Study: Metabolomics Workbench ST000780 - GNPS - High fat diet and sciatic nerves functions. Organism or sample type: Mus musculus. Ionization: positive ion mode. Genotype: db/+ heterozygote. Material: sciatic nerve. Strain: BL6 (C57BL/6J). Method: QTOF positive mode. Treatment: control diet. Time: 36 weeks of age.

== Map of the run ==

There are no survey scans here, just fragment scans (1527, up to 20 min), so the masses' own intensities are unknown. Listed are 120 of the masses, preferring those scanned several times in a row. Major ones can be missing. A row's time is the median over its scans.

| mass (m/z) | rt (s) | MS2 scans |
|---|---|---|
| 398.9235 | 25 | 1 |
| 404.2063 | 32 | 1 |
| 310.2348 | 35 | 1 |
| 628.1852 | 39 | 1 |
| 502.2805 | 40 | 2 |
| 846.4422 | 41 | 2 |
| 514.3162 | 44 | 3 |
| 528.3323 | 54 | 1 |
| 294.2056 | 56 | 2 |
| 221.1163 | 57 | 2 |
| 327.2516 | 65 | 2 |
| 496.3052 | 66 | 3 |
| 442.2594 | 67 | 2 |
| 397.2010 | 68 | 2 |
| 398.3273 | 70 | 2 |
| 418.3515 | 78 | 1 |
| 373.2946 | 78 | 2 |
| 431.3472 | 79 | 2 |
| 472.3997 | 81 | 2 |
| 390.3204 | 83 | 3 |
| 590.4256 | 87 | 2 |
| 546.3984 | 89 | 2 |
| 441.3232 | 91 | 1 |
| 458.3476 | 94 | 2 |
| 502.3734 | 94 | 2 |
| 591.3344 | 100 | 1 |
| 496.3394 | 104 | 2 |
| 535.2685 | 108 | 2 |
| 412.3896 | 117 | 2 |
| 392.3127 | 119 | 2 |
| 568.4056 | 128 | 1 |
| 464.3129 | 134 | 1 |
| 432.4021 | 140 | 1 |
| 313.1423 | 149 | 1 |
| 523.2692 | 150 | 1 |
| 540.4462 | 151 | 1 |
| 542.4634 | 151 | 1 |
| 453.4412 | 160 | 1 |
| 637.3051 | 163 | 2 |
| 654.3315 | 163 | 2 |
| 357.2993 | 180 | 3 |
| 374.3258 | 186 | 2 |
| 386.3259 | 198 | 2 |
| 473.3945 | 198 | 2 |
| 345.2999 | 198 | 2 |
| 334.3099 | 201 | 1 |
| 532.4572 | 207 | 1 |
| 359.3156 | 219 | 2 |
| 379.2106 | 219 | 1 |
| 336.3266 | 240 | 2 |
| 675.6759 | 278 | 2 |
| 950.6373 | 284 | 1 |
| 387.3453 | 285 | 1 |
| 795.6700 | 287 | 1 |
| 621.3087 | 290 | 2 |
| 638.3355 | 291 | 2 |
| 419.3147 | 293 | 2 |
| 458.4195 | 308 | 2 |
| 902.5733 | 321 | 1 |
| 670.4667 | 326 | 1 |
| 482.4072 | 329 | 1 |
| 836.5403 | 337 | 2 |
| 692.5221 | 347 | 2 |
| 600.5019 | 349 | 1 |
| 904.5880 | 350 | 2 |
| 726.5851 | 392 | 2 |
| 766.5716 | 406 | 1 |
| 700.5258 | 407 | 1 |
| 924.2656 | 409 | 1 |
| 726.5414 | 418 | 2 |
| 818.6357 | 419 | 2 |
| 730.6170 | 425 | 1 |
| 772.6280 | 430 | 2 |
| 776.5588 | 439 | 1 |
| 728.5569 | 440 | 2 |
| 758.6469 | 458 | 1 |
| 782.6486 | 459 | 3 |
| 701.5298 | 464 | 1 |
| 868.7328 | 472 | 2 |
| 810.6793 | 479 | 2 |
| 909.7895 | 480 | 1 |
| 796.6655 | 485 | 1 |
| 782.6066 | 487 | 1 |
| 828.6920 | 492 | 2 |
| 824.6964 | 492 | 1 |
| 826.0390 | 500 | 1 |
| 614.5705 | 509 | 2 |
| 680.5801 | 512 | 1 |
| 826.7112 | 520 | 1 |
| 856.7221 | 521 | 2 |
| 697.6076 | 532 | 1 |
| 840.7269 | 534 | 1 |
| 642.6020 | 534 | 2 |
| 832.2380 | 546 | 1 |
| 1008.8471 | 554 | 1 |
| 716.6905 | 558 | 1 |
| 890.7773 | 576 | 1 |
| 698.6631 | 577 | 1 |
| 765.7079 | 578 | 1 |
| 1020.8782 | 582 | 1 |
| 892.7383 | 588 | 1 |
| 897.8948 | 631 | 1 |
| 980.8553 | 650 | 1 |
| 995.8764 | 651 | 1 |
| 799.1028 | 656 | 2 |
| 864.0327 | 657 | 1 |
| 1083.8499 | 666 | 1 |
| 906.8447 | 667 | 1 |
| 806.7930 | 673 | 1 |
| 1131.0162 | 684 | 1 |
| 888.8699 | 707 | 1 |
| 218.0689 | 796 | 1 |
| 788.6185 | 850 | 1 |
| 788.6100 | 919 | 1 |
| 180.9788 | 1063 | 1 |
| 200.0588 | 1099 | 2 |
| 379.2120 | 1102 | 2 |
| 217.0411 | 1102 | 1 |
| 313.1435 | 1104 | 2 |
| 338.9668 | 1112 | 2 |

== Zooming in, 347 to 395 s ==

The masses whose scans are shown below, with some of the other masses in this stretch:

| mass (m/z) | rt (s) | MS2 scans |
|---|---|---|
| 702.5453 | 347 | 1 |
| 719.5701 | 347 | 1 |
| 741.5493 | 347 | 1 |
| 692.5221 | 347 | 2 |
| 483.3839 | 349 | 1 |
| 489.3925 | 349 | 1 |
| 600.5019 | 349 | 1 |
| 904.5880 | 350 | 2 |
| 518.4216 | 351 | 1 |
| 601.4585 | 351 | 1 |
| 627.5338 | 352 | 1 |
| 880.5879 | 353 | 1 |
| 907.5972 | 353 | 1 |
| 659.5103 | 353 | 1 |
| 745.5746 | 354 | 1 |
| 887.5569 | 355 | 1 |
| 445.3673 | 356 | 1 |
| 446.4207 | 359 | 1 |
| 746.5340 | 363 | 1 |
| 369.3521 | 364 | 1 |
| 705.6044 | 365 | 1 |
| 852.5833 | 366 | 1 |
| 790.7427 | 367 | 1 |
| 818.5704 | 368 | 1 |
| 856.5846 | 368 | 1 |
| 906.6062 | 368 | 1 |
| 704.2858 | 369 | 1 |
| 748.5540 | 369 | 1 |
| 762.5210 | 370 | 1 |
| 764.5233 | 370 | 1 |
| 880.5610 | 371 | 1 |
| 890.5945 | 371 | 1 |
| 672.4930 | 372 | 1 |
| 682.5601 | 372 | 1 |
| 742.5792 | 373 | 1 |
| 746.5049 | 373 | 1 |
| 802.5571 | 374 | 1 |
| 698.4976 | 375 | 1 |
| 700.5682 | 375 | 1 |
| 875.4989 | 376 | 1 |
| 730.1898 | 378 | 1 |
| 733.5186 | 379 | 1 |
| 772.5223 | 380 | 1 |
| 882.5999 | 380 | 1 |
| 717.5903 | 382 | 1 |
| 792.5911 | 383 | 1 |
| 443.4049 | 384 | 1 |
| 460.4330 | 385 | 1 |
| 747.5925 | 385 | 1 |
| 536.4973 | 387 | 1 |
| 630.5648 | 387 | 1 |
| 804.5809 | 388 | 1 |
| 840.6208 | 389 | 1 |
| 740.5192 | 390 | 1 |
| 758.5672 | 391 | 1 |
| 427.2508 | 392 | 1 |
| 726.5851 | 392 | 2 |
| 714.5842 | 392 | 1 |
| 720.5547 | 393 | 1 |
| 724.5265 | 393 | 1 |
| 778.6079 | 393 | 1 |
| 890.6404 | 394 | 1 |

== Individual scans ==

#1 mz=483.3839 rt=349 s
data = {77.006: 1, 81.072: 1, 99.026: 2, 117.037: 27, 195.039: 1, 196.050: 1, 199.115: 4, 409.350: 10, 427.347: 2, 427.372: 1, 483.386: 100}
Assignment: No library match. Candidate ion formulas, none certain: C29H55O3S+ 0.09.

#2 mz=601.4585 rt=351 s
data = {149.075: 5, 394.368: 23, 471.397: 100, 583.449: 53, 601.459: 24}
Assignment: C33H65N2O5S+; most likely C33H64N2O5S as [M+H]+. No structure assigned. Confidence 0.99.
Annotated peaks:
- 149.075: C5H13N2OS+
- 394.368: C25H48NO2+
- 583.449: C33H63N2O4S+ (loss of H2O)
- 601.459: C33H65N2O5S+ (precursor)
Structure candidates for C33H64N2O5S [M+H]+, most likely first:
- CCCCCCCCCCCCCCCCCCCCCC(=O)SCCNC(=O)CCNC(=O)C(O)C(C)(C)CO (in silico), p=0.19
- something else, p=0.81

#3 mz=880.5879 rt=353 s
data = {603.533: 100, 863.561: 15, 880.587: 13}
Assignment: C45H87NO13P+; most likely C45H83O13P as [M+NH4]+. No structure assigned. Confidence 1.00.
Annotated peaks:
- 863.561: C45H84O13P+ (loss of NH3)
- 880.587: C45H87NO13P+ (precursor)

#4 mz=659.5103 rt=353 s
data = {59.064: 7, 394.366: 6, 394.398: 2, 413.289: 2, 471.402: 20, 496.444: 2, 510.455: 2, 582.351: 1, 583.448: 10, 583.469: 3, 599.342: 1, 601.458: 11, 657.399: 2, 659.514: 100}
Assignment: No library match. Candidate ion formulas, none certain: C36H72N2O6P+ 0.25.

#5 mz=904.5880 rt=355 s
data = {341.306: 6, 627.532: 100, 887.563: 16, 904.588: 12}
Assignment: C47H87NO13P+; most likely C47H83O13P as [M+NH4]+. No structure assigned. Confidence 0.99.
Annotated peaks:
- 341.306: C21H41O3+
- 887.563: C47H84O13P+ (loss of NH3)
- 904.588: C47H87NO13P+ (precursor)

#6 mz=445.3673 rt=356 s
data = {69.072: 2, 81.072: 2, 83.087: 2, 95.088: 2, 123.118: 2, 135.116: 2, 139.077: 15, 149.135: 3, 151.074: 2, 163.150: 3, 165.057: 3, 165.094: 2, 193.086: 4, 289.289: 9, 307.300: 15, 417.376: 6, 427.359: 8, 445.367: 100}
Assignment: The ion is C29H49O3+. Confidence 0.98.
Annotated peaks:
- 123.118: C9H15+
- 135.116: C10H15+
- 139.077: C8H11O2+
- 163.150: C12H19+
- 193.086: C11H13O3+
- 289.289: C21H37+ (loss of C8H12O3)
- 307.300: C21H39O+ (loss of C8H10O2)
- 417.376: C28H49O2+ (loss of CO)
- 427.359: C29H47O2+ (loss of H2O)
- 445.367: C29H49O3+ (precursor)

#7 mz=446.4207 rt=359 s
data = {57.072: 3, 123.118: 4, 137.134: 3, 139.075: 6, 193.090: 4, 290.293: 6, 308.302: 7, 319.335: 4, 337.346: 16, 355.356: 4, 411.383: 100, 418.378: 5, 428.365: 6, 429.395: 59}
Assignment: Tentative composition C26H56NO4+. Confidence 0.78.
Annotated peaks:
- 139.075: C8H11O2+
- 319.335: C23H43+
- 337.346: C23H45O+
- 355.356: C23H47O2+ (loss of C3H9NO2)
- 411.383: C26H51O3+ (loss of H2O + NH3)
- 429.395: C26H53O4+ (loss of NH3)

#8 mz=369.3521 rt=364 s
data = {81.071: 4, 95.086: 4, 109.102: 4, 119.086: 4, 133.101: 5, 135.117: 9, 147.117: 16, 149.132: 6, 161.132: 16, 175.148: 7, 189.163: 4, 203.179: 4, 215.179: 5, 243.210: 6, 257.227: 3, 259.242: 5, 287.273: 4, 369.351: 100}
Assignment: The ion is C27H45+. Confidence 1.00.
Annotated peaks:
- 81.071: C6H9+
- 95.086: C7H11+
- 109.102: C8H13+
- 119.086: C9H11+
- 133.101: C10H13+
- 135.117: C10H15+
- 147.117: C11H15+
- 149.132: C11H17+
- 161.132: C12H17+
- 175.148: C13H19+ (loss of C14H26)
- 189.163: C14H21+ (loss of C13H24)
- 203.179: C15H23+ (loss of C12H22)
- 215.179: C16H23+ (loss of C11H22)
- 243.210: C18H27+ (loss of C9H18)
- 257.227: C19H29+ (loss of C8H16)
- 259.242: C19H31+ (loss of C8H14)
- 287.273: C21H35+ (loss of C6H10)
- 369.351: C27H45+ (precursor)

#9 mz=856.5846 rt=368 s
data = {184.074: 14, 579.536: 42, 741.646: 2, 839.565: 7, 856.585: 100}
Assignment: Formula only (level 4): ion C43H87NO13P+; adduct uncertain.
Annotated peaks:
- 184.074: C5H15NO4P+
- 579.536: C37H71O4+
- 839.565: C43H84O13P+ (loss of NH3)
- 856.585: C43H87NO13P+ (precursor)

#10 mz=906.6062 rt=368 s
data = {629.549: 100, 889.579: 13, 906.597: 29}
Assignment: Lipid: PI 38:3 (C47H85O13P, [M+NH4]+).
Annotated peaks:
- 629.549: C41H73O4+
- 889.579: C47H86O13P+ (loss of NH3)

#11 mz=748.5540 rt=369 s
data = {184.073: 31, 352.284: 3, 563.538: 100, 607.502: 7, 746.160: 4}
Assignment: C40H79NO9P+; most likely C40H78NO9P as [M+H]+. No structure assigned. Confidence 0.98.
Annotated peaks:
- 184.073: C5H15NO4P+
- 563.538: C37H71O3+ (loss of C3H8NO6P)

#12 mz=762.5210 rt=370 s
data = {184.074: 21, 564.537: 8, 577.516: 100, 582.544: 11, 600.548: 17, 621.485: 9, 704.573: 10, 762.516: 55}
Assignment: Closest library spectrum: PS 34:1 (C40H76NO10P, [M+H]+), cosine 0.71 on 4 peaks; too weak to name it. Formula: undetermined.

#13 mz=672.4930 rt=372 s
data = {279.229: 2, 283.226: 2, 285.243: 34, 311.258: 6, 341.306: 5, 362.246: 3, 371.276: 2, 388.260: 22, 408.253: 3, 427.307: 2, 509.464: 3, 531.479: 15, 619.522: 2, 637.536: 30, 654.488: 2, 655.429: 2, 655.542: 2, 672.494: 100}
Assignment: C37H71NO7P+; most likely C37H70NO7P as [M+H]+. No structure assigned. Confidence 0.96.
Annotated peaks:
- 283.226: C17H31O3+
- 285.243: C17H33O3+
- 311.258: C19H35O3+
- 341.306: C21H41O3+
- 388.260: C20H39NO4P+
- 408.253: C19H39NO6P+
- 531.479: C35H63O3+ (loss of C2H8NO4P)
- 654.488: C37H69NO6P+ (loss of H2O)
- 672.494: C37H71NO7P+ (precursor)

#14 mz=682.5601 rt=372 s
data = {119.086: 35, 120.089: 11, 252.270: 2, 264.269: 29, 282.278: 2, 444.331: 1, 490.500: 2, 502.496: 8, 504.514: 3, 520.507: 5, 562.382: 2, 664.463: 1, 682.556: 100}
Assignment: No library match. Formula: undetermined. Mass differences fit C6H10O5 to 520.507. By mass alone: 119.086 C9H11+.

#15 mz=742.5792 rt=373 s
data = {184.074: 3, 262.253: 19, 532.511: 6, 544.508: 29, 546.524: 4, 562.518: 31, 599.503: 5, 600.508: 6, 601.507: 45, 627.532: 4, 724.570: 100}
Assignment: C42H80NO9+; most likely C42H79NO9 as [M+H]+. No structure assigned. Confidence 0.99.
Annotated peaks:
- 262.253: C18H32N+
- 532.511: C35H66NO2+
- 544.508: C36H66NO2+ (loss of C6H14O7)
- 546.524: C36H68NO2+ (loss of C6H12O7)
- 562.518: C36H68NO3+ (loss of C6H12O6)
- 599.503: C39H67O4+
- 601.507: C35H69O7+ (loss of C7H11NO2)
- 724.570: C42H78NO8+ (loss of H2O)

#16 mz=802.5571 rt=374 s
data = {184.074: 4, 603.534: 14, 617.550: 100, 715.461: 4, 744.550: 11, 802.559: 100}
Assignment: PS 37:2, C43H80NO10P, [M+H]+; phosphatidylserine by its class-specific fragments. Sum composition; the individual chains are not resolved.
Annotated peaks:
- 603.534: C39H71O4+ (loss of C4H10NO6P)
- 617.550: C40H73O4+ (loss of C3H8NO6P)
- 744.550: C41H79NO8P+ (loss of C2H2O2)
- 802.559: C43H81NO10P+ (precursor)

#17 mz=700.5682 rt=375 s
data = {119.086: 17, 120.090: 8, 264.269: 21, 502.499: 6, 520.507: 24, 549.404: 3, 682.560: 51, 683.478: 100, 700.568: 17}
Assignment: The ion is C40H78NO8+. Confidence 0.93. Class: Sphingolipids. A better scan would help confirm this.
Annotated peaks:
- 119.086: C9H11+
- 264.269: C18H34N+
- 502.499: C34H64NO+ (loss of C6H14O7)
- 520.507: C34H66NO2+ (loss of C6H12O6)
- 682.560: C40H76NO7+ (loss of H2O)
- 700.568: C40H78NO8+ (precursor)

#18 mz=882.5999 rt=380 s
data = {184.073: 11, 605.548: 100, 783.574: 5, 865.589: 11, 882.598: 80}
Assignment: PI 36:1, C45H85O13P, [M+NH4]+; phosphatidylinositol by its class-specific fragments. Sum composition; the individual chains are not resolved.
Annotated peaks:
- 783.574: C41H84O11P+ (loss of C4H5NO2)
- 865.589: C45H86O13P+ (loss of NH3)
- 882.598: C45H89NO13P+ (precursor)

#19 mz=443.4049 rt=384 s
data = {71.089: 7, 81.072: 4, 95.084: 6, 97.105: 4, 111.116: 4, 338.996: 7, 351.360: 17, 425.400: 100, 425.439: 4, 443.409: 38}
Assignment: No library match. Candidate ion formulas, none certain: C27H55O4+ 0.37.

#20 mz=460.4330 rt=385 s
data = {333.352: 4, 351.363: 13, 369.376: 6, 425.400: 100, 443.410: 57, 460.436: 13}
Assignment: C27H58NO4+; most likely C27H54O4 as [M+NH4]+. No structure assigned. Confidence 0.78. Class: Glycerolipids.
Annotated peaks:
- 333.352: C24H45+
- 351.363: C24H47O+
- 369.376: C24H49O2+ (loss of C3H9NO2)
- 425.400: C27H53O3+ (loss of H2O + NH3)
- 443.410: C27H55O4+ (loss of NH3)
- 460.436: C27H58NO4+ (precursor)

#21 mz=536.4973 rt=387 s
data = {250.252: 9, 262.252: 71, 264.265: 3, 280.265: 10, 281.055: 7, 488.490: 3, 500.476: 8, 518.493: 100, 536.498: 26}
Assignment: C34H66NO3+; most likely C34H65NO3 as [M+H]+. No structure assigned. Confidence 1.00. Class: Sphingolipids.
Annotated peaks:
- 250.252: C17H32N+
- 262.252: C18H32N+
- 280.265: C18H34NO+
- 518.493: C34H64NO2+ (loss of H2O)

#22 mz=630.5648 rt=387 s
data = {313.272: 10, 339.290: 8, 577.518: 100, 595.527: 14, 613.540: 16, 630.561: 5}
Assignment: The ion is C37H76NO6+. Confidence 0.90.
Annotated peaks:
- 313.272: C19H37O3+
- 339.290: C21H39O3+
- 577.518: C37H69O4+ (loss of 2 H2O + NH3)
- 595.527: C37H71O5+ (loss of H2O + NH3)
- 613.540: C37H73O6+ (loss of NH3)
- 630.561: C37H76NO6+ (precursor)

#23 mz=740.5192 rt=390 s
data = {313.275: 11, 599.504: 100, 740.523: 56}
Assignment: The ion is C41H75NO8P+. Confidence 1.00. Class: Glycerophospholipids.
Annotated peaks:
- 313.275: C19H37O3+
- 599.504: C39H67O4+ (loss of C2H8NO4P)
- 740.523: C41H75NO8P+ (precursor)

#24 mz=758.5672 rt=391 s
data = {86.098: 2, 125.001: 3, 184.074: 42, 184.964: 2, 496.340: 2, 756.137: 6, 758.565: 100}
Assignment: Level 3: PC 34:2 | C42H80NO8P | [M+H]+.
Annotated peaks:
- 125.001: C2H6O4P+
- 184.074: C5H15NO4P+
- 496.340: C24H51NO7P+
- 758.565: C42H81NO8P+ (precursor)

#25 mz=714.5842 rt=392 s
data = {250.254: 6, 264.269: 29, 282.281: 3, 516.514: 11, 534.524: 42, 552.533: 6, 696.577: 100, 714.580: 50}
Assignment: Level 3: C41H79NO8 | [M+H]+ | HexCer 18:1;O2/17:0 or isomer.
Annotated peaks:
- 264.269: C18H34N+
- 282.281: C18H36NO+
- 516.514: C35H66NO+ (loss of C6H14O7)
- 534.524: C35H68NO2+ (loss of C6H12O6)
- 696.577: C41H78NO7+ (loss of H2O)

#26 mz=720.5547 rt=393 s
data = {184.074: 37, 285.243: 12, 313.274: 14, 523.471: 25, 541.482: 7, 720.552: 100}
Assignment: Level 3: PC 31:0 | C39H78NO8P | [M+H]+.
Annotated peaks:
- 184.074: C5H15NO4P+
- 285.243: C17H33O3+
- 313.274: C19H37O3+
- 523.471: C33H63O4+ (loss of C6H16NO4P)
- 541.482: C33H65O5+ (loss of C6H14NO3P)
- 720.552: C39H79NO8P+ (precursor)

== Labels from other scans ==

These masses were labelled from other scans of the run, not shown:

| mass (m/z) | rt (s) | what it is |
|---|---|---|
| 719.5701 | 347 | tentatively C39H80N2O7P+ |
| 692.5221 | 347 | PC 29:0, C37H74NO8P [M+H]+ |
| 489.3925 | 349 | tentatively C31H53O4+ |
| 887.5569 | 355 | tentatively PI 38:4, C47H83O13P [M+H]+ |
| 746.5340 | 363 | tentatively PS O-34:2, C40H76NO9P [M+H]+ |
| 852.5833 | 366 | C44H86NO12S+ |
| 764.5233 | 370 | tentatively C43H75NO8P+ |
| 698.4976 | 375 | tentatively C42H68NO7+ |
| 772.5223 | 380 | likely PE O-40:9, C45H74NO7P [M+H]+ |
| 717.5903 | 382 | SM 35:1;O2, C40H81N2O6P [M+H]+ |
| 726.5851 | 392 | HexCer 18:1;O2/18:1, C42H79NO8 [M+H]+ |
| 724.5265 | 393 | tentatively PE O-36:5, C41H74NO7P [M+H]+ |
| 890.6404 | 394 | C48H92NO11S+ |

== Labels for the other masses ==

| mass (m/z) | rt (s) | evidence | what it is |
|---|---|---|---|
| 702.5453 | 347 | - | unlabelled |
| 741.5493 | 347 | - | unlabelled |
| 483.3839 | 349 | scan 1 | unlabelled |
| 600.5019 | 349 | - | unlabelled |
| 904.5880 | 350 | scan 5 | probably C47H83O13P [M+NH4]+ |
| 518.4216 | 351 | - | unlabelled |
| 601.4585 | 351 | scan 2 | probably C33H64N2O5S [M+H]+ |
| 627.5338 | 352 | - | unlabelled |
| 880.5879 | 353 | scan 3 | probably C45H83O13P [M+NH4]+ |
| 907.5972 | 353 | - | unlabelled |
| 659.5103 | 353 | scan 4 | unlabelled |
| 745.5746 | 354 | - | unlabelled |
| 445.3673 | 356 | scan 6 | C29H49O3+ |
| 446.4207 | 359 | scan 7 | tentatively C26H56NO4+ |
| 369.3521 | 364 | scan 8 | C27H45+ |
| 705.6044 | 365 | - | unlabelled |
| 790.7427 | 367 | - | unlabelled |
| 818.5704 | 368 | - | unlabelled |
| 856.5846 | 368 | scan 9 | C43H87NO13P+ |
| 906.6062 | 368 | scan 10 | PI 38:3, C47H85O13P [M+NH4]+ |
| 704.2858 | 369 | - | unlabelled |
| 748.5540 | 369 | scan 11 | probably C40H78NO9P [M+H]+ |
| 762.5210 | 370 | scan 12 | unlabelled |
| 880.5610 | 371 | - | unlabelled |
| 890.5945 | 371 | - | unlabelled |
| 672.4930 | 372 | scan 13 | probably C37H70NO7P [M+H]+ |
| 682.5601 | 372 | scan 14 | unlabelled |
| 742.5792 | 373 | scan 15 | probably C42H79NO9 [M+H]+ |
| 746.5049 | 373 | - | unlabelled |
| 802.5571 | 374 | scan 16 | PS 37:2, C43H80NO10P [M+H]+ |
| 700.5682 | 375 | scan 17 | probably C40H78NO8+ |
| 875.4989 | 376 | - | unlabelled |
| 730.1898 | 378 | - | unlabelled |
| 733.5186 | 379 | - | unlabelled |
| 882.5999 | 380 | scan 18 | PI 36:1, C45H85O13P [M+NH4]+ |
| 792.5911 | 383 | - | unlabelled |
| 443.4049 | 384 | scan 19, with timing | probably [M+H]+ of the molecule that gives 460.4330 (C27H54O4) |
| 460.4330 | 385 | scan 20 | probably C27H54O4 [M+NH4]+ |
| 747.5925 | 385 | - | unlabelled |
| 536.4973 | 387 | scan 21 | probably C34H65NO3 [M+H]+ |
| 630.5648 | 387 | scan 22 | C37H76NO6+ |
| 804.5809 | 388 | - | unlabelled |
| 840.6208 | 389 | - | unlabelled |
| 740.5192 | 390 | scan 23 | C41H75NO8P+ |
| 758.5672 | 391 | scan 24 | PC 34:2, C42H80NO8P [M+H]+ |
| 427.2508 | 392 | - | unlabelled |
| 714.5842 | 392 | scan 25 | tentatively HexCer 18:1;O2/17:0 or an isomer, C41H79NO8 [M+H]+ |
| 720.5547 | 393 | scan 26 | PC 31:0, C39H78NO8P [M+H]+ |
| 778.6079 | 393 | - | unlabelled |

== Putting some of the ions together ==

- At 385 s, 2 masses probably come from one molecule, C27H54O4: 460.4330 [M+NH4]+ and 443.4049 [M+H]+.